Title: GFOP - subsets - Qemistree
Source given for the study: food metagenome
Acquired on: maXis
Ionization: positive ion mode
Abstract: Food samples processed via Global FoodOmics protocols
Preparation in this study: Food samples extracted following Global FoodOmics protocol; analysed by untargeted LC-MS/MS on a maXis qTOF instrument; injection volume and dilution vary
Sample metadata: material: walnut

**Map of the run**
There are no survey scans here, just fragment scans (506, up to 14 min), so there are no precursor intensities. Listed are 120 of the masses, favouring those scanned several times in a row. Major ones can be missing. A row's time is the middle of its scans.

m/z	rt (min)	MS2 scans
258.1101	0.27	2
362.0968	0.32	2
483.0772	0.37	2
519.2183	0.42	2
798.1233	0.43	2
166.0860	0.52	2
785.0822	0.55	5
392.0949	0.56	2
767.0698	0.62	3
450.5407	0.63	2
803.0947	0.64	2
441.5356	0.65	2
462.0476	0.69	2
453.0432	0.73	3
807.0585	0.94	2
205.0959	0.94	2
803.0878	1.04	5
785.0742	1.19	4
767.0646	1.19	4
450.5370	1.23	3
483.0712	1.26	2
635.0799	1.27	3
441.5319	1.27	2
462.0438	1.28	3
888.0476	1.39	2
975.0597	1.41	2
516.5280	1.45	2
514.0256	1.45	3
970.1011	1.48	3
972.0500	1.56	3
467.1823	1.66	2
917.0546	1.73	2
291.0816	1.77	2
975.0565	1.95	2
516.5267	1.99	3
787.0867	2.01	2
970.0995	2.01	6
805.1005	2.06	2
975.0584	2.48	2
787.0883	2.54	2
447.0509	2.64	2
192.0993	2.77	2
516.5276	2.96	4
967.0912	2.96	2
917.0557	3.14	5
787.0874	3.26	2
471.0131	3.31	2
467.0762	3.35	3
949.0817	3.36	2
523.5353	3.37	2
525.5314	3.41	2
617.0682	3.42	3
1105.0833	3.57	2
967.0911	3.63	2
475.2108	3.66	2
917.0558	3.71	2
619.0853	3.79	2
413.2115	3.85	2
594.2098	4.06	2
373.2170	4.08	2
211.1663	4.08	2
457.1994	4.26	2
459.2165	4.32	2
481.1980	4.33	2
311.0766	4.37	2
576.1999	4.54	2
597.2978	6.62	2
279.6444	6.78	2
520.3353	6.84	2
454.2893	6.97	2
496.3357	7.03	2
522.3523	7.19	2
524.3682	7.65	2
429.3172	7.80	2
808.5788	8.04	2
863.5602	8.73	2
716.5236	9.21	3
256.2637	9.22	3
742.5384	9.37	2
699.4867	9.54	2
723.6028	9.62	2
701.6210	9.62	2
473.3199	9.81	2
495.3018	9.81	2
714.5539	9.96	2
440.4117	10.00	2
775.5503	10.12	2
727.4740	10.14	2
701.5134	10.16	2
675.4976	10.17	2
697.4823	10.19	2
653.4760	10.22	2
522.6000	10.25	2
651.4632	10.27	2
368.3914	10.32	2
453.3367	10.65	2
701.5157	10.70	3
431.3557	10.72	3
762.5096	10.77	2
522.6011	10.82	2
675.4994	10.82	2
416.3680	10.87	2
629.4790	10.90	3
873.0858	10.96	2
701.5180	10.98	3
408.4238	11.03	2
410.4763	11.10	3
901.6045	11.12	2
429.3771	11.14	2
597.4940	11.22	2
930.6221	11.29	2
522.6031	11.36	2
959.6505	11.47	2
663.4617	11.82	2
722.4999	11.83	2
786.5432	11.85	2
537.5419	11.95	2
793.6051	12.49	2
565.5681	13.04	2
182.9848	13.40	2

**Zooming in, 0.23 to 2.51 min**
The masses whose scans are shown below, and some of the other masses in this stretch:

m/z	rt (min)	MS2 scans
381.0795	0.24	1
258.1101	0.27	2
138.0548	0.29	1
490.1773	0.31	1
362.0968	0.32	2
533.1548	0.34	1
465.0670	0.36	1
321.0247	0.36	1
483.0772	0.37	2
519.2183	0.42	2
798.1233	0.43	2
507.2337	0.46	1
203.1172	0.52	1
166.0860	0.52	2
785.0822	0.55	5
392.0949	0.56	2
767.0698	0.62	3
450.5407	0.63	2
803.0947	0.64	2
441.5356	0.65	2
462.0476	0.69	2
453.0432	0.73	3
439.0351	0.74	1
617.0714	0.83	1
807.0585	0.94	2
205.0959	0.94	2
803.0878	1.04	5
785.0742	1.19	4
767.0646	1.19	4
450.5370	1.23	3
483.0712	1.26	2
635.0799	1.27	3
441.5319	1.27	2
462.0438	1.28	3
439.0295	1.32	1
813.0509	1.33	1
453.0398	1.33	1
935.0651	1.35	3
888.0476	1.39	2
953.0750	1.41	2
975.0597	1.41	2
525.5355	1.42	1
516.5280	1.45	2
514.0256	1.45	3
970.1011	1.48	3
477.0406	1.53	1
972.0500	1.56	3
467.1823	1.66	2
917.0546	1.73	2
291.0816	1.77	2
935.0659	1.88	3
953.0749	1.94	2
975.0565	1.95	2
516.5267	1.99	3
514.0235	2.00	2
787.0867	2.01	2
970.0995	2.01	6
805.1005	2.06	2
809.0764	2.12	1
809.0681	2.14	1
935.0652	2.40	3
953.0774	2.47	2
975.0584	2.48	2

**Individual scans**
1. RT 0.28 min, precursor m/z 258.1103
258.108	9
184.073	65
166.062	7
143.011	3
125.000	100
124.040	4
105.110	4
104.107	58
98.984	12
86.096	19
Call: Ion formula C8H21NO6P+; adduct and structure open. Likely class: Glycerophospholipids.
Peak assignments:
258.108: C8H21NO6P+ (precursor)
184.073: C5H15NO4P+ (C3H6O2 lost)
166.062: C5H13NO3P+ (C3H8O3 lost)
125.000: C2H6O4P+ (C6H15NO2 lost)
104.107: C5H14NO+ (C3H7O5P lost)
98.984: H4O4P+ (C8H17NO2 lost)
86.096: C5H12N+ (C3H9O6P lost)

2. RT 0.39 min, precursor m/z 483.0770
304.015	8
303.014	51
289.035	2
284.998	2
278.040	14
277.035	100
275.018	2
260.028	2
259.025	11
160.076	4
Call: Likely formula C20H18O14 ([M+H]+, ion C20H19O14+). Likely class: Tannins.
Peak assignments:
277.035: C13H9O7+
259.025: C13H7O6+

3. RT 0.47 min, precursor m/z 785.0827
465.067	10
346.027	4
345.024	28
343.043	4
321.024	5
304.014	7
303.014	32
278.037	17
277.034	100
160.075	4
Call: Likely formula C34H24O22 ([M+H]+, ion C34H25O22+). Likely class: Tannins.
Peak assignments:
345.024: C16H9O9+
321.024: C14H9O9+
277.034: C13H9O7+
Candidates for C34H24O22 [M+H]+, with the chance of each:
Pedunculagin, O=C1OCC2OC(O)C3OC(=O)c4cc(O)c(O)c(O)c4-c4c(cc(O)c(O)c4O)C(=O)OC3C2OC(=O)c2cc(O)c(O)c(O)c2-c2c1cc(O)c(O)c2O 0.32
Casuariin, O=C1OCC(O)C(C2OC(=O)c3cc(O)c(O)c(O)c3-c3c(O)c(O)c(O)c4c3C(=O)OC2C4O)OC(=O)c2cc(O)c(O)c(O)c2-c2c1cc(O)c(O)c2O 0.16
O=C1OCC2OC(O)C3OC(=O)c4cc(O)c(O)c(O)c4-c4c(cc(O)c(O)c4O)C(=O)OC2C3OC(=O)c2cc(O)c(O)c(O)c2-c2c1cc(O)c(O)c2O 0.04
not listed 0.48

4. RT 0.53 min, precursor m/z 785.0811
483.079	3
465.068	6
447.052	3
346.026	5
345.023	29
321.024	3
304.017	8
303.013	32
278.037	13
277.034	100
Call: Likely formula C34H24O22 ([M+H]+, ion C34H25O22+). Likely class: Tannins.
Peak assignments:
345.023: C16H9O9+
277.034: C13H9O7+
Candidates for C34H24O22 [M+H]+, with the chance of each:
Pedunculagin, O=C1OCC2OC(O)C3OC(=O)c4cc(O)c(O)c(O)c4-c4c(cc(O)c(O)c4O)C(=O)OC3C2OC(=O)c2cc(O)c(O)c(O)c2-c2c1cc(O)c(O)c2O 0.32
Casuariin, O=C1OCC(O)C(C2OC(=O)c3cc(O)c(O)c(O)c3-c3c(O)c(O)c(O)c4c3C(=O)OC2C4O)OC(=O)c2cc(O)c(O)c(O)c2-c2c1cc(O)c(O)c2O 0.16
O=C1OCC2OC(O)C3OC(=O)c4cc(O)c(O)c(O)c4-c4c(cc(O)c(O)c4O)C(=O)OC2C3OC(=O)c2cc(O)c(O)c(O)c2-c2c1cc(O)c(O)c2O 0.04
not listed 0.48

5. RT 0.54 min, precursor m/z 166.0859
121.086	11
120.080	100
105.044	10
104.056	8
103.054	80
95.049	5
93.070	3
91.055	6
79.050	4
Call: Best structure, with high confidence: Phenylalanine, NC(Cc1ccccc1)C(=O)O (C9H11NO2, [M+H]+). Likely class: Carboxylic acids and derivatives.
Peak assignments:
120.080: C8H10N+ phenylalanine immonium
103.054: C8H7+ (CH5NO2 lost)
95.049: C6H7O+ (C3H5NO lost)
91.055: C7H7+ benzyl/tropylium
Candidates for C9H11NO2 [M+H]+, with the chance of each:
Phenylalanine, NC(Cc1ccccc1)C(=O)O 0.94
not listed 0.06

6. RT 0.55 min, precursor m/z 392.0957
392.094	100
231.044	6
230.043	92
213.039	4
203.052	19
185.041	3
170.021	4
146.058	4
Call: Likely formula C16H19NO9 ([M+Na]+, ion C16H19NNaO9+).
Candidates for C16H19NO9 [M+Na]+, with the chance of each:
O=C(O)CC1(OC2OC(CO)C(O)C(O)C2O)C(=O)Nc2ccccc21 0.16
not listed 0.84

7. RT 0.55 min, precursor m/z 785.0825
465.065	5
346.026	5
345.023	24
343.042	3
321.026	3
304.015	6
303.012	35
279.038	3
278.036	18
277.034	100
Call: Likely formula C34H24O22 ([M+H]+, ion C34H25O22+). Likely class: Tannins.
Peak assignments:
345.023: C16H9O9+
277.034: C13H9O7+
Candidates for C34H24O22 [M+H]+, with the chance of each:
Pedunculagin, O=C1OCC2OC(O)C3OC(=O)c4cc(O)c(O)c(O)c4-c4c(cc(O)c(O)c4O)C(=O)OC3C2OC(=O)c2cc(O)c(O)c(O)c2-c2c1cc(O)c(O)c2O 0.32
Casuariin, O=C1OCC(O)C(C2OC(=O)c3cc(O)c(O)c(O)c3-c3c(O)c(O)c(O)c4c3C(=O)OC2C4O)OC(=O)c2cc(O)c(O)c(O)c2-c2c1cc(O)c(O)c2O 0.16
O=C1OCC2OC(O)C3OC(=O)c4cc(O)c(O)c(O)c4-c4c(cc(O)c(O)c4O)C(=O)OC2C3OC(=O)c2cc(O)c(O)c(O)c2-c2c1cc(O)c(O)c2O 0.04
not listed 0.48

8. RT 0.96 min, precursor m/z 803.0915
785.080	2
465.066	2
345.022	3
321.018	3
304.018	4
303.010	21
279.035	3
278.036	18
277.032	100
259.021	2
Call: Tentative composition C34H27O23+.
Peak assignments:
277.032: C13H9O7+

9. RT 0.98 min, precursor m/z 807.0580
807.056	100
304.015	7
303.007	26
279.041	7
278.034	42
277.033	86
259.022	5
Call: Likely formula C34H24O22 ([M+Na]+, ion C34H24NaO22+). Likely class: Tannins.
Candidates for C34H24O22 [M+Na]+, with the chance of each:
Pedunculagin, O=C1OCC2OC(O)C3OC(=O)c4cc(O)c(O)c(O)c4-c4c(cc(O)c(O)c4O)C(=O)OC3C2OC(=O)c2cc(O)c(O)c(O)c2-c2c1cc(O)c(O)c2O 0.28
O=C1OCC2OC(O)C3OC(=O)c4cc(O)c(O)c(O)c4-c4c(cc(O)c(O)c4O)C(=O)OC2C3OC(=O)c2cc(O)c(O)c(O)c2-c2c1cc(O)c(O)c2O 0.03
not listed 0.69

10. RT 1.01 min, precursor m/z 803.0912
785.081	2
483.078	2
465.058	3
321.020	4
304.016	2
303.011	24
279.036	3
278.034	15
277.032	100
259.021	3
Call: Tentative composition C34H27O23+.
Peak assignments:
277.032: C13H9O7+

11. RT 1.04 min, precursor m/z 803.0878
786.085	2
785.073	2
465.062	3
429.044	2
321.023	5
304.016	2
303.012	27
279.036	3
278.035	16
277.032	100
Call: Tentative composition C34H27O23+.
Peak assignments:
321.023: C14H9O9+
277.032: C13H9O7+

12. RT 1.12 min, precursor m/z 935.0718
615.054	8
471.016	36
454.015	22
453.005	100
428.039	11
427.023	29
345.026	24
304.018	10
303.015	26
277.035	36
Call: Tentatively O=C1Oc2cc3c(c(O)c2O)-c2c(cc(O)c(O)c2O)C(=O)OC2C(O)OC4COC(=O)c5cc(c(O)c(O)c5-c5c(cc(O)c(O)c5O)C(=O)OC4C2OC3=O)Oc2c1cc(O)c(O)c2O or a related isomer (C41H26O26, [M+H]+). Likely class: Tannins.
Peak assignments:
277.035: C13H9O7+

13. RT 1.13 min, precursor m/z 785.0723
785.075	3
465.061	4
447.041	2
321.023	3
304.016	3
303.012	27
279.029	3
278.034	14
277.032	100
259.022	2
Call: Likely formula C34H24O22 ([M+H]+, ion C34H25O22+). Likely class: Tannins.
Peak assignments:
785.075: C34H25O22+ (precursor)
277.032: C13H9O7+

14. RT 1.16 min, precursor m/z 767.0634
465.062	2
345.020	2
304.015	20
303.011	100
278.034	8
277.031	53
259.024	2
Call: Tentative composition C34H23O21+. Likely class: Tannins.
Peak assignments:
277.031: C13H9O7+
Candidates for C34H24O22 [M+H-H2O]+, with the chance of each:
Pedunculagin, O=C1OCC2OC(O)C3OC(=O)c4cc(O)c(O)c(O)c4-c4c(cc(O)c(O)c4O)C(=O)OC3C2OC(=O)c2cc(O)c(O)c(O)c2-c2c1cc(O)c(O)c2O 0.25
not listed 0.75

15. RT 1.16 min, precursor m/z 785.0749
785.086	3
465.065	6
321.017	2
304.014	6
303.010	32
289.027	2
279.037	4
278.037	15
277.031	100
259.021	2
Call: Likely formula C34H24O22 ([M+H]+, ion C34H25O22+). Likely class: Tannins.
Peak assignments:
785.086: C34H25O22+ (precursor)
277.031: C13H9O7+

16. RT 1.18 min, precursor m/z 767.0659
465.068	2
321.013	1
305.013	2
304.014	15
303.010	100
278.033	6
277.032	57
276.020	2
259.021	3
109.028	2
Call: Tentative composition C34H23O21+. Likely class: Tannins.
Peak assignments:
277.032: C13H9O7+
Candidates for C34H24O22 [M+H-H2O]+, with the chance of each:
Pedunculagin, O=C1OCC2OC(O)C3OC(=O)c4cc(O)c(O)c(O)c4-c4c(cc(O)c(O)c4O)C(=O)OC3C2OC(=O)c2cc(O)c(O)c(O)c2-c2c1cc(O)c(O)c2O 0.25
not listed 0.75

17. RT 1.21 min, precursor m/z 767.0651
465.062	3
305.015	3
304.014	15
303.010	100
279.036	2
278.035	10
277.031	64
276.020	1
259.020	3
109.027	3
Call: Tentative composition C34H23O21+. Likely class: Tannins.
Peak assignments:
277.031: C13H9O7+
Candidates for C34H24O22 [M+H-H2O]+, with the chance of each:
Pedunculagin, O=C1OCC2OC(O)C3OC(=O)c4cc(O)c(O)c(O)c4-c4c(cc(O)c(O)c4O)C(=O)OC3C2OC(=O)c2cc(O)c(O)c(O)c2-c2c1cc(O)c(O)c2O 0.25
not listed 0.75

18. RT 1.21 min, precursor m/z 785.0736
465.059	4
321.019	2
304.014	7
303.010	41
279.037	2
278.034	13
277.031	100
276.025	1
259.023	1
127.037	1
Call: Likely formula C34H24O22 ([M+H]+, ion C34H25O22+). Likely class: Tannins.
Peak assignments:
277.031: C13H9O7+

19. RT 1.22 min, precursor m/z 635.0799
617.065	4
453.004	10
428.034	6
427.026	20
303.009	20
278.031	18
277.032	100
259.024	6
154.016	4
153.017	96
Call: Likely formula C27H22O18 ([M+H]+, ion C27H23O18+). Likely class: Tannins.
Peak assignments:
427.026: C20H11O11+
277.032: C13H9O7+
259.024: C13H7O6+
153.017: C7H5O4+

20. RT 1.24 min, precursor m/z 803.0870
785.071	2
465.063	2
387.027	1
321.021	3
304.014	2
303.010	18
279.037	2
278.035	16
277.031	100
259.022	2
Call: Tentative composition C34H27O23+.
Peak assignments:
277.031: C13H9O7+

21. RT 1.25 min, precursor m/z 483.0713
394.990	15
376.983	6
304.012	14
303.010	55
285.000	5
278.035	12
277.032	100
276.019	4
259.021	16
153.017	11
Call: Likely formula C20H18O14 ([M+H]+, ion C20H19O14+). Likely class: Tannins.
Peak assignments:
277.032: C13H9O7+
259.021: C13H7O6+
153.017: C7H5O4+

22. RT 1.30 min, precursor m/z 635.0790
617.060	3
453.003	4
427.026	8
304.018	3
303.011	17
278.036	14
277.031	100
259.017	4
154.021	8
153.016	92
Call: Likely formula C27H22O18 ([M+H]+, ion C27H23O18+). Likely class: Tannins.
Peak assignments:
427.026: C20H11O11+
277.031: C13H9O7+
153.016: C7H5O4+

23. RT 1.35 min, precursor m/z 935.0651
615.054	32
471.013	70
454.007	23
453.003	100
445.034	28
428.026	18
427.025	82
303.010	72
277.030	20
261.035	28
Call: Tentatively O=C1Oc2cc3c(c(O)c2O)-c2c(cc(O)c(O)c2O)C(=O)OC2C(O)OC4COC(=O)c5cc(c(O)c(O)c5-c5c(cc(O)c(O)c5O)C(=O)OC4C2OC3=O)Oc2c1cc(O)c(O)c2O or a related isomer (C41H26O26, [M+H]+). Likely class: Tannins.
Peak assignments:
261.035: C13H9O6+

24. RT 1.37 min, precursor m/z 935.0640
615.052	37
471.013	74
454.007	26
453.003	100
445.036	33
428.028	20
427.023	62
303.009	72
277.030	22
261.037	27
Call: Tentatively O=C1Oc2cc3c(c(O)c2O)-c2c(cc(O)c(O)c2O)C(=O)OC2C(O)OC4COC(=O)c5cc(c(O)c(O)c5-c5c(cc(O)c(O)c5O)C(=O)OC4C2OC3=O)Oc2c1cc(O)c(O)c2O or a related isomer (C41H26O26, [M+H]+). Likely class: Tannins.
Peak assignments:
261.037: C13H9O6+

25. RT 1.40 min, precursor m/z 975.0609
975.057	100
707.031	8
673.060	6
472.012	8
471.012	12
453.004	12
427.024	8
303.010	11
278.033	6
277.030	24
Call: Likely formula C41H28O27 ([M+Na]+, ion C41H28NaO27+). Another ion of the same compound would help confirm this.

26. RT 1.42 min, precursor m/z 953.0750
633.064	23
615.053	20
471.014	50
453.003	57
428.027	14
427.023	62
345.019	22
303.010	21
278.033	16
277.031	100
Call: Tentatively O=C(O)c1cc(O)c(O)c(O)c1Oc1c(O)cc2c(c1O)-c1c(cc(O)c(O)c1O)C(=O)OC1C(COC2=O)OC(O)C2OC(=O)c3cc(O)c(O)c(O)c3-c3c(cc(O)c(O)c3O)C(=O)OC21 or a related isomer (C41H28O27, [M+H]+).
Peak assignments:
277.031: C13H9O7+

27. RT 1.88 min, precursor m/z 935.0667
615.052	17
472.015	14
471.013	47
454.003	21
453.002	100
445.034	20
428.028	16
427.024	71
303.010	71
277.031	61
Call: Tentatively O=C1Oc2cc3c(c(O)c2O)-c2c(cc(O)c(O)c2O)C(=O)OC2C(O)OC4COC(=O)c5cc(c(O)c(O)c5-c5c(cc(O)c(O)c5O)C(=O)OC4C2OC3=O)Oc2c1cc(O)c(O)c2O or a related isomer (C41H26O26, [M+H]+). Likely class: Tannins.
Peak assignments:
277.031: C13H9O7+

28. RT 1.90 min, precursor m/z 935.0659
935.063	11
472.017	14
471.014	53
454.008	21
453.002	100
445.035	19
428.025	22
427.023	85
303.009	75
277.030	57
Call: Tentatively O=C1Oc2cc3c(c(O)c2O)-c2c(cc(O)c(O)c2O)C(=O)OC2C(O)OC4COC(=O)c5cc(c(O)c(O)c5-c5c(cc(O)c(O)c5O)C(=O)OC4C2OC3=O)Oc2c1cc(O)c(O)c2O or a related isomer (C41H26O26, [M+H]+). Likely class: Tannins.

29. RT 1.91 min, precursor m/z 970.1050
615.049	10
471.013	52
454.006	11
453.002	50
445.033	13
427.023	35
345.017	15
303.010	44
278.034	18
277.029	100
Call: Tentatively O=C(O)c1cc(O)c(O)c(O)c1Oc1c(O)cc2c(c1O)-c1c(cc(O)c(O)c1O)C(=O)OC1C(COC2=O)OC(O)C2OC(=O)c3cc(O)c(O)c(O)c3-c3c(cc(O)c(O)c3O)C(=O)OC21 or a related isomer (C41H28O27, [M+NH4]+). Likely class: Tannins.

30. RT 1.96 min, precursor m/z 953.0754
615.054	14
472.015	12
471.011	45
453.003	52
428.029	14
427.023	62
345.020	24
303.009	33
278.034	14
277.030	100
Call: Tentatively O=C(O)c1cc(O)c(O)c(O)c1Oc1c(O)cc2c(c1O)-c1c(cc(O)c(O)c1O)C(=O)OC1C(COC2=O)OC(O)C2OC(=O)c3cc(O)c(O)c(O)c3-c3c(cc(O)c(O)c3O)C(=O)OC21 or a related isomer (C41H28O27, [M+H]+).

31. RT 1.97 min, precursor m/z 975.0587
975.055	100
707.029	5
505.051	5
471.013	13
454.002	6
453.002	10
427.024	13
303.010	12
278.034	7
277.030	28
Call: Appears at about the same time as scan 29, and the two masses fit one molecule, C41H28O27, as [M+NH4]+ there and [M+Na]+ here. That would make the ion C41H28NaO27+.

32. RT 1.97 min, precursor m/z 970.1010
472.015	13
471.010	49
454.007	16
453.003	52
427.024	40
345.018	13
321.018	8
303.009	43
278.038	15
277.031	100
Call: Tentatively O=C(O)c1cc(O)c(O)c(O)c1Oc1c(O)cc2c(c1O)-c1c(cc(O)c(O)c1O)C(=O)OC1C(COC2=O)OC(O)C2OC(=O)c3cc(O)c(O)c(O)c3-c3c(cc(O)c(O)c3O)C(=O)OC21 or a related isomer (C41H28O27, [M+NH4]+). Likely class: Tannins. A better scan would help confirm this.
Peak assignments:
277.031: C13H9O7+

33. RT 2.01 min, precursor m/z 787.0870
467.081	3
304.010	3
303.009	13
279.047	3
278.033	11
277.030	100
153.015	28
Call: Likely formula C34H26O22 ([M+H]+, ion C34H27O22+). Likely class: Tannins.
Candidates for C34H26O22 [M+H]+, with the chance of each:
Tellimagrandin I, O=C(OC1C(O)OC2COC(=O)c3cc(O)c(O)c(O)c3-c3c(cc(O)c(O)c3O)C(=O)OC2C1OC(=O)c1cc(O)c(O)c(O)c1)c1cc(O)c(O)c(O)c1 0.11
O=C(OCC1OC(OC(=O)c2cc(O)c(O)c(O)c2)C(O)C2OC(=O)c3cc(O)c(O)c(O)c3-c3c(cc(O)c(O)c3O)C(=O)OC12)c1cc(O)c(O)c(O)c1 0.04
not listed 0.85

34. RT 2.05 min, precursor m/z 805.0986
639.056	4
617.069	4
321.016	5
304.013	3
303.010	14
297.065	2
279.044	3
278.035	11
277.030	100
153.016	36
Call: Likely formula C34H28O23 ([M+H]+, ion C34H29O23+). Likely class: Tannins.
Peak assignments:
153.016: C7H5O4+

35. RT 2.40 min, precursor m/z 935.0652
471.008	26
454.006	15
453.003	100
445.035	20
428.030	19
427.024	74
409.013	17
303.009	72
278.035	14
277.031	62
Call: Tentatively O=C1Oc2cc3c(c(O)c2O)-c2c(cc(O)c(O)c2O)C(=O)OC2C(O)OC4COC(=O)c5cc(c(O)c(O)c5-c5c(cc(O)c(O)c5O)C(=O)OC4C2OC3=O)Oc2c1cc(O)c(O)c2O or a related isomer (C41H26O26, [M+H]+). Likely class: Tannins.
Peak assignments:
277.031: C13H9O7+

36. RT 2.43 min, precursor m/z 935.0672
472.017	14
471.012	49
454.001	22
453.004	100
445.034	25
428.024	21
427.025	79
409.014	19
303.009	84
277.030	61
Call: Likely formula C41H26O26 ([M+H]+, ion C41H27O26+). Likely class: Tannins. A better scan would help confirm this.
Peak assignments:
277.030: C13H9O7+

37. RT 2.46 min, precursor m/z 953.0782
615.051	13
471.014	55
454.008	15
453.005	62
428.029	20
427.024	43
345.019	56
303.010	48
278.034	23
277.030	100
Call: Tentatively O=C(O)c1cc(O)c(O)c(O)c1Oc1c(O)cc2c(c1O)-c1c(cc(O)c(O)c1O)C(=O)OC1C(COC2=O)OC(O)C2OC(=O)c3cc(O)c(O)c(O)c3-c3c(cc(O)c(O)c3O)C(=O)OC21 or a related isomer (C41H28O27, [M+H]+).

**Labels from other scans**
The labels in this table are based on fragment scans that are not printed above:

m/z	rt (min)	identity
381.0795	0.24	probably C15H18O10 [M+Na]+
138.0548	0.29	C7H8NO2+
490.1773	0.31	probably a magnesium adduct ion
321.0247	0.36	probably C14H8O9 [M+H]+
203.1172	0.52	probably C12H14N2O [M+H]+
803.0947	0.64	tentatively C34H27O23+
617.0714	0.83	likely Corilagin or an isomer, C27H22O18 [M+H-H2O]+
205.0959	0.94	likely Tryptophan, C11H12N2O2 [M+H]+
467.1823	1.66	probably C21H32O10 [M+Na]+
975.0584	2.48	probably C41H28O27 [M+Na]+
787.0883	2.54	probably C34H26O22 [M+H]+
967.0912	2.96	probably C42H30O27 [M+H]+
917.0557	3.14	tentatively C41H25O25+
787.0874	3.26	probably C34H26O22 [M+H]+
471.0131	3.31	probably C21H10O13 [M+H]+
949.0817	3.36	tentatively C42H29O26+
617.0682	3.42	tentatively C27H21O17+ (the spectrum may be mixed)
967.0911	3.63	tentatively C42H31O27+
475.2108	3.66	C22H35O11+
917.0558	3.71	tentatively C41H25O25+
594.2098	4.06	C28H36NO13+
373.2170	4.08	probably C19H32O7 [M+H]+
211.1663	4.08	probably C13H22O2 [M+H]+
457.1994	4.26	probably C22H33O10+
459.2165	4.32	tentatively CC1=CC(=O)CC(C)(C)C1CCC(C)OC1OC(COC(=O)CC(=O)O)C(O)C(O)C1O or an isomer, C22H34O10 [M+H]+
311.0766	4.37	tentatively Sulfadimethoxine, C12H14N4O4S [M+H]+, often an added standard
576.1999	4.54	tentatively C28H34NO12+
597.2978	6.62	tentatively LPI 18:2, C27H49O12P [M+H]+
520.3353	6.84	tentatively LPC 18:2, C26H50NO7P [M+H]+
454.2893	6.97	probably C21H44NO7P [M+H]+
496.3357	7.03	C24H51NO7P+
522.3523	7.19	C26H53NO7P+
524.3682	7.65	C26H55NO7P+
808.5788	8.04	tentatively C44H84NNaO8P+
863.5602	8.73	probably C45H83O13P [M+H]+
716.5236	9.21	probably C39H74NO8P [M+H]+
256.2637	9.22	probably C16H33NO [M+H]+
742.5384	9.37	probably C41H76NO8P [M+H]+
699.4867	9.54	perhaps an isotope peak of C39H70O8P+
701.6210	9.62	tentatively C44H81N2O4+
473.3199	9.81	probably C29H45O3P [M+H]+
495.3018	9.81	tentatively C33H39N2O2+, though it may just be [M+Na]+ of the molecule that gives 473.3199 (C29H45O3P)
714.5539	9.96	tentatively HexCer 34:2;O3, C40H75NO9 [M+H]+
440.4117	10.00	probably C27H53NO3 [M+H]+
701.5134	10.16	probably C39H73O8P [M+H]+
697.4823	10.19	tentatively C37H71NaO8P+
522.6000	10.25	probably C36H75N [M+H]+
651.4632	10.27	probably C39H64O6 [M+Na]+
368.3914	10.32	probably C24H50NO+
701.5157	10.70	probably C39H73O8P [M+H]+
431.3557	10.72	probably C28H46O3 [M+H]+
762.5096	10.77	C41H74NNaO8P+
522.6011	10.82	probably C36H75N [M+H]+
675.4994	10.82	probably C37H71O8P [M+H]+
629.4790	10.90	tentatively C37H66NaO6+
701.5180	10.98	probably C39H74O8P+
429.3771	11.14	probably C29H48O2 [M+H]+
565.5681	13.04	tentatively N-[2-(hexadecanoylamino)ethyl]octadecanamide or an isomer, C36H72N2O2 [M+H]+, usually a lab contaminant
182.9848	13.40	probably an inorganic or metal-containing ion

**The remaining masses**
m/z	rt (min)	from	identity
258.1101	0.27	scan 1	C8H21NO6P+
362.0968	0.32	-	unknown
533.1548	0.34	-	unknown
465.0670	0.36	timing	probably [M+H-H2O]+ of the molecule that gives 483.0772 (C20H18O14)
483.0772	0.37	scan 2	probably C20H18O14 [M+H]+
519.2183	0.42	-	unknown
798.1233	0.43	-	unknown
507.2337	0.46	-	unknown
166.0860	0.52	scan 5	Phenylalanine, C9H11NO2 [M+H]+
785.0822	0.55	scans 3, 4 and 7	probably C34H24O22 [M+H]+
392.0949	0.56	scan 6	probably C16H19NO9 [M+Na]+
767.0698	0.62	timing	probably [M+H-H2O]+ of the molecule that gives 785.0822 (C34H24O22)
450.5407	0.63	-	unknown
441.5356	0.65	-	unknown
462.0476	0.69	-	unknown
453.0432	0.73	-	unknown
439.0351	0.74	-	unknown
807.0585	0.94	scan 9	probably C34H24O22 [M+Na]+
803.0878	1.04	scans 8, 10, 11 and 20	tentatively C34H27O23+
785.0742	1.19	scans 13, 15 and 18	probably C34H24O22 [M+H]+
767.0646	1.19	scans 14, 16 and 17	tentatively C34H23O21+
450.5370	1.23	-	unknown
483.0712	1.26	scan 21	probably C20H18O14 [M+H]+
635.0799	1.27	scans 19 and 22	probably C27H22O18 [M+H]+
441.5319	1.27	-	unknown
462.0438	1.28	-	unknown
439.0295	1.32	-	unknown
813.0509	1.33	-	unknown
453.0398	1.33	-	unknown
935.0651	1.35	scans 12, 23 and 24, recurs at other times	tentatively O=C1Oc2cc3c(c(O)c2O)-c2c(cc(O)c(O)c2O)C(=O)OC2C(O)OC4COC(=O)c5cc(c(O)c(O)c5-c5c(cc(O)c(O)c5O)C(=O)OC4C2OC3=O)Oc2c1cc(O)c(O)c2O or an isomer, C41H26O26 [M+H]+ (perhaps background, or a peak's tail)
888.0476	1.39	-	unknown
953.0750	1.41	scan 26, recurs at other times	tentatively O=C(O)c1cc(O)c(O)c(O)c1Oc1c(O)cc2c(c1O)-c1c(cc(O)c(O)c1O)C(=O)OC1C(COC2=O)OC(O)C2OC(=O)c3cc(O)c(O)c(O)c3-c3c(cc(O)c(O)c3O)C(=O)OC21 or an isomer, C41H28O27 [M+H]+ (perhaps background, or a peak's tail)
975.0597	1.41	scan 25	probably C41H28O27 [M+Na]+
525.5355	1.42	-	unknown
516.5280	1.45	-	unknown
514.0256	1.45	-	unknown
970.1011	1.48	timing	probably [M+NH4]+ of the molecule that gives 975.0597 (C41H28O27)
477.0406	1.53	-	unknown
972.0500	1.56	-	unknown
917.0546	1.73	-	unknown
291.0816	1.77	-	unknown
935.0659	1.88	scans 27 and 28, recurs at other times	tentatively O=C1Oc2cc3c(c(O)c2O)-c2c(cc(O)c(O)c2O)C(=O)OC2C(O)OC4COC(=O)c5cc(c(O)c(O)c5-c5c(cc(O)c(O)c5O)C(=O)OC4C2OC3=O)Oc2c1cc(O)c(O)c2O or an isomer, C41H26O26 [M+H]+ (perhaps background, or a peak's tail)
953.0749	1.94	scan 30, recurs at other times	tentatively O=C(O)c1cc(O)c(O)c(O)c1Oc1c(O)cc2c(c1O)-c1c(cc(O)c(O)c1O)C(=O)OC1C(COC2=O)OC(O)C2OC(=O)c3cc(O)c(O)c(O)c3-c3c(cc(O)c(O)c3O)C(=O)OC21 or an isomer, C41H28O27 [M+H]+ (perhaps background, or a peak's tail)
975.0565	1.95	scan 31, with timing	probably [M+Na]+ of the molecule that gives 970.0995 (C41H28O27)
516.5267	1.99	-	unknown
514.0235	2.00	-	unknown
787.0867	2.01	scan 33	probably C34H26O22 [M+H]+
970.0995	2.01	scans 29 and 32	tentatively O=C(O)c1cc(O)c(O)c(O)c1Oc1c(O)cc2c(c1O)-c1c(cc(O)c(O)c1O)C(=O)OC1C(COC2=O)OC(O)C2OC(=O)c3cc(O)c(O)c(O)c3-c3c(cc(O)c(O)c3O)C(=O)OC21 or an isomer, C41H28O27 [M+NH4]+
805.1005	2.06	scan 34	probably C34H28O23 [M+H]+
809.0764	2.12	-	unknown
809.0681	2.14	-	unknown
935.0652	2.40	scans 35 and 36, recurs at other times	tentatively O=C1Oc2cc3c(c(O)c2O)-c2c(cc(O)c(O)c2O)C(=O)OC2C(O)OC4COC(=O)c5cc(c(O)c(O)c5-c5c(cc(O)c(O)c5O)C(=O)OC4C2OC3=O)Oc2c1cc(O)c(O)c2O or an isomer, C41H26O26 [M+H]+ (perhaps background, or a peak's tail)
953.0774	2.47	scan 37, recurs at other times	tentatively O=C(O)c1cc(O)c(O)c(O)c1Oc1c(O)cc2c(c1O)-c1c(cc(O)c(O)c1O)C(=O)OC1C(COC2=O)OC(O)C2OC(=O)c3cc(O)c(O)c(O)c3-c3c(cc(O)c(O)c3O)C(=O)OC21 or an isomer, C41H28O27 [M+H]+ (perhaps background, or a peak's tail)
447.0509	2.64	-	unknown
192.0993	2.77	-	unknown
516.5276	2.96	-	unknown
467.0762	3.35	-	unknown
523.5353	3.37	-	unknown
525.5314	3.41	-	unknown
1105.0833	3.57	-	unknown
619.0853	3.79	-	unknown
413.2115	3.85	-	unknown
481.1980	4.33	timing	probably [M+Na]+ of the molecule that gives 459.2165 (C22H34O10)
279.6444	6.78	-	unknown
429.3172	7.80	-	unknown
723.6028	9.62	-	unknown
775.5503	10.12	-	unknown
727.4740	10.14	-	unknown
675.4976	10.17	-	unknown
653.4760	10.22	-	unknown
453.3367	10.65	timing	probably [M+Na]+ of the molecule that gives 431.3557 (C28H46O3)
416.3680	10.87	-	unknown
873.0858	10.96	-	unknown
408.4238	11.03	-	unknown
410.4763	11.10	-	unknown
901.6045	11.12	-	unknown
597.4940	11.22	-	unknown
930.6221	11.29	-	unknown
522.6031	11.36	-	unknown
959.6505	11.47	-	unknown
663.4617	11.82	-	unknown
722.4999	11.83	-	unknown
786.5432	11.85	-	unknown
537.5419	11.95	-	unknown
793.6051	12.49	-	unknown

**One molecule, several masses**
- At 0.37 min, 2 masses probably come from one molecule, C20H18O14: 483.0772 [M+H]+ and 465.0670 [M+H-H2O]+.
- At 0.55 min, 2 masses probably come from one molecule, C34H24O22: 785.0822 [M+H]+ and 767.0698 [M+H-H2O]+.
- At 1.41 min, 2 masses probably come from one molecule, C41H28O27: 975.0597 [M+Na]+ and 970.1011 [M+NH4]+.
- At 2.01 min, 2 masses probably come from one molecule, tentatively O=C(O)c1cc(O)c(O)c(O)c1Oc1c(O)cc2c(c1O)-c1c(cc(O)c(O)c1O)C(=O)OC1C(COC2=O)OC(O)C2OC(=O)c3cc(O)c(O)c(O)c3-c3c(cc(O)c(O)c3O)C(=O)OC21 or an isomer (C41H28O27): 970.0995 [M+NH4]+ and 975.0565 [M+Na]+.
- At 4.32 min, 2 masses probably come from one molecule, tentatively CC1=CC(=O)CC(C)(C)C1CCC(C)OC1OC(COC(=O)CC(=O)O)C(O)C(O)C1O or an isomer (C22H34O10): 459.2165 [M+H]+ and 481.1980 [M+Na]+.
- At 10.72 min, 2 masses probably come from one molecule, C28H46O3: 431.3557 [M+H]+ and 453.3367 [M+Na]+.